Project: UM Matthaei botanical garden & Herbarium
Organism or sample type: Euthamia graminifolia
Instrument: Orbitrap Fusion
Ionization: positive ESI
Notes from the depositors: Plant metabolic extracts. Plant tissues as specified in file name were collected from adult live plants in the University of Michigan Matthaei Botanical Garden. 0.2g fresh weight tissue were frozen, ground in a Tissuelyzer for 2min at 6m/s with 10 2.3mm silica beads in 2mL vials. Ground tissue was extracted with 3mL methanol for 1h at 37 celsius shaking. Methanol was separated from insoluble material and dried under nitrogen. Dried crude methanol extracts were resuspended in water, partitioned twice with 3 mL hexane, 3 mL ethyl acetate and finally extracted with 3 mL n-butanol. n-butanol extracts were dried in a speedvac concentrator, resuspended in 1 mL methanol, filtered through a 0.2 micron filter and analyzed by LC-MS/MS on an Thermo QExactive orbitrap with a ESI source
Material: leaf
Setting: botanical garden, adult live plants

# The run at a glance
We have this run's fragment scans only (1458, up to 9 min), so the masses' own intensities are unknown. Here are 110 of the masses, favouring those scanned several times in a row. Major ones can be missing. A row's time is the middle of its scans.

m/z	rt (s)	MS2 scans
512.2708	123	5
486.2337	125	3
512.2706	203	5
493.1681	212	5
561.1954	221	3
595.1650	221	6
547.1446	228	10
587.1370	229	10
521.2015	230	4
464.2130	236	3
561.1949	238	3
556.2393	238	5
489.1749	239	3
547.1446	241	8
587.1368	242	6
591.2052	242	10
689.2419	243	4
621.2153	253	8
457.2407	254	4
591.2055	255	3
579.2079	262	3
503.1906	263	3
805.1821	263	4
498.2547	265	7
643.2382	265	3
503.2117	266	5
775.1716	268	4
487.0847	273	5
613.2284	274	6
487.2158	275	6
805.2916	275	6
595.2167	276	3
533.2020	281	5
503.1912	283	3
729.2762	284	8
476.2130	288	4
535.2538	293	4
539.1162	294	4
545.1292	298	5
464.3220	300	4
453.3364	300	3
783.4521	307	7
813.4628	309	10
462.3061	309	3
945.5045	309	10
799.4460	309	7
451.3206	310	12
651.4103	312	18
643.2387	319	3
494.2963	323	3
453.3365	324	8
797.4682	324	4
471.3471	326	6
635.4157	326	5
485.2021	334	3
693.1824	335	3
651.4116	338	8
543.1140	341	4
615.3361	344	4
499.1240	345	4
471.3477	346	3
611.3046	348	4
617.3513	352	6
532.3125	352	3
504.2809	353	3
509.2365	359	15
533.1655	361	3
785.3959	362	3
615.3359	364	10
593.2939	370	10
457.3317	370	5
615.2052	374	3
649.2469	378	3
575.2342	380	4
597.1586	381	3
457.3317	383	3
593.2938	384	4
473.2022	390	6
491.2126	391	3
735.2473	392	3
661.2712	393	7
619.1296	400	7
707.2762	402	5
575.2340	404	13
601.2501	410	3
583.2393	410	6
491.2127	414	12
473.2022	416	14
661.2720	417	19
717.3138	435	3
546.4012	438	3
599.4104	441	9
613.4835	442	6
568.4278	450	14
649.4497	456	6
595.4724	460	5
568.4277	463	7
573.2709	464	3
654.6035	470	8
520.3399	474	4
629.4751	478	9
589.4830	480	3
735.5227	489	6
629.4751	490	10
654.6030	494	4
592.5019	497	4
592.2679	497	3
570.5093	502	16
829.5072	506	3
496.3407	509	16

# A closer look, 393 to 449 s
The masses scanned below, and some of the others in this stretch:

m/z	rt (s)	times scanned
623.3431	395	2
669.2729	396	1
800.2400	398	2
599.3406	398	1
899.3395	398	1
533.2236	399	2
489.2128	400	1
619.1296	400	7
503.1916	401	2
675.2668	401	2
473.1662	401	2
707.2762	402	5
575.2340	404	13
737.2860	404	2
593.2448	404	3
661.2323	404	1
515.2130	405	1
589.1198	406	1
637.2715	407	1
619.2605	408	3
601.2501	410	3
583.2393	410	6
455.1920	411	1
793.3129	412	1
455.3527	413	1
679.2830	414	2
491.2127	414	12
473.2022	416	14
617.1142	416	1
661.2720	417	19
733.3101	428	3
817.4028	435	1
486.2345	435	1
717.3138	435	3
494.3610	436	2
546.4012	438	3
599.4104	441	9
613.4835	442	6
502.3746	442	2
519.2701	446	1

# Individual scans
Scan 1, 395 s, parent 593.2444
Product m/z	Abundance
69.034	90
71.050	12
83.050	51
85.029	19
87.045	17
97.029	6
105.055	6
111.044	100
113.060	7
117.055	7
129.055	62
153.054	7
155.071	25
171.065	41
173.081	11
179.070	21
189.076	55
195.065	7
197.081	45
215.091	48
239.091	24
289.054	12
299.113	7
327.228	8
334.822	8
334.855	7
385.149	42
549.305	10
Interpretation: Assigned ions: 111.044 C6H7O2+, 69.034 C4H5O+. Tentative composition C26H41O15+. Estimated probability 0.63.

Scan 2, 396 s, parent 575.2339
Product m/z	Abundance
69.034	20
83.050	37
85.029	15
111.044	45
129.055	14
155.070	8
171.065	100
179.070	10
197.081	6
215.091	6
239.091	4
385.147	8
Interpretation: Assigned ions: 171.065 C8H11O4+, 111.044 C6H7O2+, 83.050 C5H7O+, 69.034 C4H5O+. Formula only (level 4): C26H38O14, [M+H]+.

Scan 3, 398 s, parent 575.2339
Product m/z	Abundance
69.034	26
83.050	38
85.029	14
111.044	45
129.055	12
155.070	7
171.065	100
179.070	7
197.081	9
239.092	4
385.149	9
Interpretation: Assigned ions: 171.065 C8H11O4+, 111.044 C6H7O2+, 83.050 C5H7O+, 69.034 C4H5O+. Formula only (level 4): C26H38O14, [M+H]+.

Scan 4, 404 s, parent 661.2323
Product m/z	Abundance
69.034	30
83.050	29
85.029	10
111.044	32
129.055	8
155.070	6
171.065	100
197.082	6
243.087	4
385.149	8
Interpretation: Formula candidates: C27H42NaO17+ 0.63; C29H41O17+ 0.13. The first would be C27H42O17 as [M+Na]+. Under C27H42NaO17+: fragments: 171.065 C8H11O4+, 111.044 C6H7O2+. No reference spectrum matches.

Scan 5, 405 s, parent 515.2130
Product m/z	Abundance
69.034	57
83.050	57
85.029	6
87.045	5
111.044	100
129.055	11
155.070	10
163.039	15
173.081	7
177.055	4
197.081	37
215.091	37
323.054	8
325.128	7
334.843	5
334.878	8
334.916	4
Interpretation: Assigned product ions: 197.081 C10H13O4+, 111.044 C6H7O2+, 83.050 C5H7O+, 69.034 C4H5O+. Tentative composition C24H35O12+. Estimated probability 0.65.

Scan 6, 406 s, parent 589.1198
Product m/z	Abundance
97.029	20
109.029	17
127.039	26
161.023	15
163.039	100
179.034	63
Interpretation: Tentative composition C27H25O15+. Estimated probability 0.61.

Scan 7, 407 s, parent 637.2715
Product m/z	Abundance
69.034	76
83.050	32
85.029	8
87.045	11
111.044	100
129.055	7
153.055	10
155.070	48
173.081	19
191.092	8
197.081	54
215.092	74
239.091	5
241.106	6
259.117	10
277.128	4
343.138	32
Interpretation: Low-mass fragments fit 173.081 C8H13O4+, 155.070 C8H11O3+, 153.055 C8H9O3+, 111.044 C6H7O2+, 87.045 C4H7O2+. No confident formula. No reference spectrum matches.

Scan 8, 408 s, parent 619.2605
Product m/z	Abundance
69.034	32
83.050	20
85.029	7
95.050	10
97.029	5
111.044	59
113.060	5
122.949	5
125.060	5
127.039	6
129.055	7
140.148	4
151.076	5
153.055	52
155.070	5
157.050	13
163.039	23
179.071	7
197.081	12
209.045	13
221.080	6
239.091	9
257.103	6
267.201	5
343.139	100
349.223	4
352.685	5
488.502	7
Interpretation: Tentative composition C28H43O15+. Estimated probability 0.51.

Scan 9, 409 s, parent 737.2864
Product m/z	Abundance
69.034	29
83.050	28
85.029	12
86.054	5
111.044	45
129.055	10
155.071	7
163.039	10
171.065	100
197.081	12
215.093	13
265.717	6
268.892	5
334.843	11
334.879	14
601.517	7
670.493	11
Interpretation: Low-mass fragments fit 171.065 C8H11O4+, 129.055 C6H9O3+, 111.044 C6H7O2+, 85.029 C4H5O2+, 83.050 C5H7O+. No confident formula. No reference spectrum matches.

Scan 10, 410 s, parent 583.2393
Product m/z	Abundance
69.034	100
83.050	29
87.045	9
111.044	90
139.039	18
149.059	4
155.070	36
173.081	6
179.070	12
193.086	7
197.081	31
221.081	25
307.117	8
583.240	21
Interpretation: Low-mass fragments fit 155.070 C8H11O3+, 139.039 C7H7O3+, 111.044 C6H7O2+, 87.045 C4H7O2+, 83.050 C5H7O+. No confident formula. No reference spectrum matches.

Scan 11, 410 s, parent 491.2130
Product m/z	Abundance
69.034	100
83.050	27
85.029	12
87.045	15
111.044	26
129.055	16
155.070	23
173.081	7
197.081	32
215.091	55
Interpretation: The ion is C22H35O12+. Estimated probability 0.99.

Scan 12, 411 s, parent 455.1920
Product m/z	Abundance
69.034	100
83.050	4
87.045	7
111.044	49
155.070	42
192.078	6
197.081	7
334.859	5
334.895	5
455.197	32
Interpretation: Low-mass fragments fit 155.070 C8H11O3+, 111.044 C6H7O2+. No confident formula. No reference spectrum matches.

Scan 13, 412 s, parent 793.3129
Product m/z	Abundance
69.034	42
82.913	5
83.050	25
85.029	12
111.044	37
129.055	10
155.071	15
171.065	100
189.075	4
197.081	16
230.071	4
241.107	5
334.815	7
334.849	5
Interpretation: Low-mass fragments fit 155.071 C8H11O3+, 129.055 C6H9O3+, 111.044 C6H7O2+, 85.029 C4H5O2+, 83.050 C5H7O+. No confident formula. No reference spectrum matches.

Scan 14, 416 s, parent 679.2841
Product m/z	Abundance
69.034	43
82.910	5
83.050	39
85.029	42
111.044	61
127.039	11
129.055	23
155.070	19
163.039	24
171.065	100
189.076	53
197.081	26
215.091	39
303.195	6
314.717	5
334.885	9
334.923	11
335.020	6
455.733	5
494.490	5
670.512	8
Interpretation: Low-mass fragments fit 155.070 C8H11O3+, 129.055 C6H9O3+, 127.039 C6H7O3+, 111.044 C6H7O2+. Formula candidates: C34H44N2NaO11+ 0.16. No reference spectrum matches.

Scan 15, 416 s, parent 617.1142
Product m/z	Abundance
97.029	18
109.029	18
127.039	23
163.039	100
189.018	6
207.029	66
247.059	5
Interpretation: Assigned product ions: 207.029 C10H7O5+, 127.039 C6H7O3+. Tentative composition C28H25O16+. Estimated probability 0.68.

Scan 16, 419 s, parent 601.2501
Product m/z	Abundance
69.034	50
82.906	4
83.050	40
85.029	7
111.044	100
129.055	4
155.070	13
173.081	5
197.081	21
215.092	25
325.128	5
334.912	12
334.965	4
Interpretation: Low-mass fragments fit 155.070 C8H11O3+, 111.044 C6H7O2+. No confident formula. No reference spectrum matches.

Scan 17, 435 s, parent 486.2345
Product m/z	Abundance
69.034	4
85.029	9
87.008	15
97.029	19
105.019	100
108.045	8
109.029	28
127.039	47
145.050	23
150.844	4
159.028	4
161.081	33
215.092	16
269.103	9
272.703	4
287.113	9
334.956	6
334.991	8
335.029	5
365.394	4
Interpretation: Low-mass fragments fit 161.081 C7H13O4+, 145.050 C6H9O4+, 127.039 C6H7O3+, 109.029 C6H5O2+, 105.019 C3H5O4+. Formula candidates: C23H36NO10+ 0.33. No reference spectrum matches.

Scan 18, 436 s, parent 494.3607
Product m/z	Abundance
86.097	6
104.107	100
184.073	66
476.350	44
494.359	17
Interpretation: Losses from the precursor: H2O to 476.350. Fragment formulas: 184.073 C5H15NO4P+, 104.107 C5H14NO+. Likely the lipid LPC O-17:1 (C25H52NO6P, [M+H]+). Estimated probability 0.89.

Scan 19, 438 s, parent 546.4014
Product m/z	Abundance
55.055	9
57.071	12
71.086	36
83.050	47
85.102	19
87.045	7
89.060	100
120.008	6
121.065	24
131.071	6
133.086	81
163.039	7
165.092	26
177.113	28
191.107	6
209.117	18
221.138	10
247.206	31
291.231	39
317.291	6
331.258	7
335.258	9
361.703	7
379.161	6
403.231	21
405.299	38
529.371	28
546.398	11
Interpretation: Tentatively CCCCCCCCCc1ccc(OCCOCCOCCOCCOCCOCCOCCO)cc1 (C29H52O8, [M+NH4]+). This scan alone may not settle the call. Estimated probability 0.60.
Ranked candidates for C29H52O8 [M+NH4]+: 60% CCCCCCCCCc1ccc(OCCOCCOCCOCCOCCOCCOCCO)cc1; 4% CC(C)CCCCCCc1ccc(OCCOCCOCCOCCOCCOCCOCCO)cc1; 36% not listed

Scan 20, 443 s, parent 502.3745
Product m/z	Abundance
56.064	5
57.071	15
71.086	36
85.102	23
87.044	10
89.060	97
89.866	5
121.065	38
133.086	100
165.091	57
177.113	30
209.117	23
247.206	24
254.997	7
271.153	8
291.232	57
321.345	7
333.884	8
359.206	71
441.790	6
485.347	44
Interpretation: Likely formula C27H48O7 ([M+NH4]+, ion C27H52NO7+). Estimated probability 0.97. Likely class: Benzene and substituted derivatives.
Ranked candidates for C27H48O7 [M+NH4]+: 21% CCCCCCC(C)(C)c1ccc(OCCOCCOCCOCCOCCOCCO)cc1; 14% CCCCCCCCCc1ccc(OCCOCCOCCOCCOCCOCCO)cc1; 65% not listed

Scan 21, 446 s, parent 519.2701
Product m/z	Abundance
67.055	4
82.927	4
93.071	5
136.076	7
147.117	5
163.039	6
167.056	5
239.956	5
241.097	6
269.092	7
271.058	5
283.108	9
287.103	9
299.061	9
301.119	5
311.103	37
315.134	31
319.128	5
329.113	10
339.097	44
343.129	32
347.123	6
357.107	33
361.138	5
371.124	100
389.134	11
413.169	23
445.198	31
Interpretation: Low-mass fragments fit 147.117 C11H15+, 136.076 C8H10NO+. No confident formula. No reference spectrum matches.

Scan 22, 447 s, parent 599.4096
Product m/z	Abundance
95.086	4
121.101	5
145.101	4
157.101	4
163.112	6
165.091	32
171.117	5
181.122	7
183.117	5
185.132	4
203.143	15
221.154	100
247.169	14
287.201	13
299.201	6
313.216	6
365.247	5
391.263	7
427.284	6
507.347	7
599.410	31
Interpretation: Tentative composition C40H55O4+. Estimated probability 0.76. Likely class: Prenol lipids.

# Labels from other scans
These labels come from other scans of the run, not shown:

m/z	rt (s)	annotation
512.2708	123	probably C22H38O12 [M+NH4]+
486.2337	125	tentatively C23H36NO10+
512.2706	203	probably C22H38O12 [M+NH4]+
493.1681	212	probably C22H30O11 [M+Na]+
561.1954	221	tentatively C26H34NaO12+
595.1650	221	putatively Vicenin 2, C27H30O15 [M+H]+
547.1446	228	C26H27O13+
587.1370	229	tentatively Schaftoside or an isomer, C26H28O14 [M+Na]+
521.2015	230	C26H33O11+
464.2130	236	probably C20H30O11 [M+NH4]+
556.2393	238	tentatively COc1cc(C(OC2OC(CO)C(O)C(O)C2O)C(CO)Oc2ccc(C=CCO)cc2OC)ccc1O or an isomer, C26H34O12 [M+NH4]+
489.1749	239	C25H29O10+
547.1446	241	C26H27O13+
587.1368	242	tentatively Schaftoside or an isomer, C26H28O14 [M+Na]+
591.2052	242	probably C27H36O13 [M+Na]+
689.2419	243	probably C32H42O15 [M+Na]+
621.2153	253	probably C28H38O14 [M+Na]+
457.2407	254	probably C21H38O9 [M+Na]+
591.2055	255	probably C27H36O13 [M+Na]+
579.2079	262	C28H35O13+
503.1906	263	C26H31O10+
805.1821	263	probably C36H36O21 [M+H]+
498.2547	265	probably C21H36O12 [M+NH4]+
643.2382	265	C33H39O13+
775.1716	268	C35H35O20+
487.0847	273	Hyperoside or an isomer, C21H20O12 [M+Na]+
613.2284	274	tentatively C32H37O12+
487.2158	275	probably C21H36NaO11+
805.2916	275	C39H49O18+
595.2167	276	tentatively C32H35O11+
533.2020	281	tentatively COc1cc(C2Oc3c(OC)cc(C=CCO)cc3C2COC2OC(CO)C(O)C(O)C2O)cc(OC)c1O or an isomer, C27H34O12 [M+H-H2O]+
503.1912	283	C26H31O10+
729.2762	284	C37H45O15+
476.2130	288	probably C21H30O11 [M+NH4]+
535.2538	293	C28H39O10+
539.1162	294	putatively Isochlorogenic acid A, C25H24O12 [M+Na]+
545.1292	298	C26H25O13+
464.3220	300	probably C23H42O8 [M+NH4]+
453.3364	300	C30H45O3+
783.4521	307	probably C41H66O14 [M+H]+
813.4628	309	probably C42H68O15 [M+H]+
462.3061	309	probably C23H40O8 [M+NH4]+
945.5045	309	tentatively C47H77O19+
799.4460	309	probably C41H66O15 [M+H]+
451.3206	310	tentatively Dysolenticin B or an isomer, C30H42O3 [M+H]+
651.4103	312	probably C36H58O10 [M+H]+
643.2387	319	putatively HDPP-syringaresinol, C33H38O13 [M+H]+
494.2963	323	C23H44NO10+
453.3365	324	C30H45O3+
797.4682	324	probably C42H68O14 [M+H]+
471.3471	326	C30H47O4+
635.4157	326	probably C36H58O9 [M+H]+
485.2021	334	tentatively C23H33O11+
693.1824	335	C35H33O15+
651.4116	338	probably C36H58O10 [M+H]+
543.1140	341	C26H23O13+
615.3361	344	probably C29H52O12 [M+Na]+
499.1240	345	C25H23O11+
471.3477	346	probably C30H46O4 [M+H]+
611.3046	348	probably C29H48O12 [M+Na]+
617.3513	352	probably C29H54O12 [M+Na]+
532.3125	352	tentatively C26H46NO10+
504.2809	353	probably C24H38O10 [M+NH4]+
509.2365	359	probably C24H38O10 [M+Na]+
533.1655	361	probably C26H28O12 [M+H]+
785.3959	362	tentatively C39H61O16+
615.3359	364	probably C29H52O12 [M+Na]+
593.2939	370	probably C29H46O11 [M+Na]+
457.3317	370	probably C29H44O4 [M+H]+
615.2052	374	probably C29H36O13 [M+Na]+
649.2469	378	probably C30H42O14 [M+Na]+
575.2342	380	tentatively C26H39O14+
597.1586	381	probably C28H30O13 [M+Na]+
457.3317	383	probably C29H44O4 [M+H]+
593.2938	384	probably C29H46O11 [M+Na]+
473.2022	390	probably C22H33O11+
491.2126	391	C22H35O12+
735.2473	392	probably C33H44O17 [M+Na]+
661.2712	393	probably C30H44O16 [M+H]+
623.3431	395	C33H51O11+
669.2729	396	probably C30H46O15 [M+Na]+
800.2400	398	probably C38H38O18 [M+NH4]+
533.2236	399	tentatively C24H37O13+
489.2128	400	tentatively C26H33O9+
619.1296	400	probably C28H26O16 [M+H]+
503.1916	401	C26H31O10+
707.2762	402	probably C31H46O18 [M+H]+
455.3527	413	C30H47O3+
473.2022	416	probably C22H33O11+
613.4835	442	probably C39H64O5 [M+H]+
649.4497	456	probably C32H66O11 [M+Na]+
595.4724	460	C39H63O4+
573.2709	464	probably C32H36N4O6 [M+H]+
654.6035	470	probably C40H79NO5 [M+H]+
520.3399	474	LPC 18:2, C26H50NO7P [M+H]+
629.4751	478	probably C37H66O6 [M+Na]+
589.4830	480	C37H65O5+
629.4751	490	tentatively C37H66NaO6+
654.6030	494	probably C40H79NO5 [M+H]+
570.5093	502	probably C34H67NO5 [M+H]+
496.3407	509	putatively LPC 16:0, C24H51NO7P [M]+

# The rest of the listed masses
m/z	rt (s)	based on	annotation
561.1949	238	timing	probably [M+Na]+ of the molecule that gives 556.2393 (C26H34O12)
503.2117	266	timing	probably [M+Na]+ of the molecule that gives 498.2547 (C21H36O12)
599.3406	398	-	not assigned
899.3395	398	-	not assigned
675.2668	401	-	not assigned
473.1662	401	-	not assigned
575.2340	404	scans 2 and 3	probably C26H38O14 [M+H]+
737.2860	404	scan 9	not assigned
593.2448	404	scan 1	tentatively C26H41O15+
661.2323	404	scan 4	not assigned
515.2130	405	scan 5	tentatively C24H35O12+
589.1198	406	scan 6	tentatively C27H25O15+
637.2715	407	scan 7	not assigned
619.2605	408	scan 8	tentatively C28H43O15+
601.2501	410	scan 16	not assigned
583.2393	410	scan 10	not assigned
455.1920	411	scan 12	not assigned
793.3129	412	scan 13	not assigned
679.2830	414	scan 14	not assigned
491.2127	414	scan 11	C22H35O12+
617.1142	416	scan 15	tentatively C28H25O16+
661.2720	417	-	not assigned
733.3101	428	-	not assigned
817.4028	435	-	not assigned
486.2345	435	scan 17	not assigned
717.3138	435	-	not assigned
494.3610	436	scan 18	likely LPC O-17:1, C25H52NO6P [M+H]+
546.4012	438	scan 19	tentatively CCCCCCCCCc1ccc(OCCOCCOCCOCCOCCOCCOCCO)cc1, C29H52O8 [M+NH4]+, usually a lab contaminant
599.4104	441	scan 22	tentatively C40H55O4+
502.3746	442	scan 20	probably C27H48O7 [M+NH4]+
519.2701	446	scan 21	not assigned
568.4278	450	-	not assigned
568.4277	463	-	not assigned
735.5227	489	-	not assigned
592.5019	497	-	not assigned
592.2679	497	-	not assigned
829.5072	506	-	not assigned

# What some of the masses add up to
- At 238 s, 2 masses probably come from one molecule, tentatively COc1cc(C(OC2OC(CO)C(O)C(O)C2O)C(CO)Oc2ccc(C=CCO)cc2OC)ccc1O or an isomer (C26H34O12): 556.2393 [M+NH4]+ and 561.1949 [M+Na]+.
- At 265 s, 2 masses probably come from one molecule, C21H36O12: 498.2547 [M+NH4]+ and 503.2117 [M+Na]+.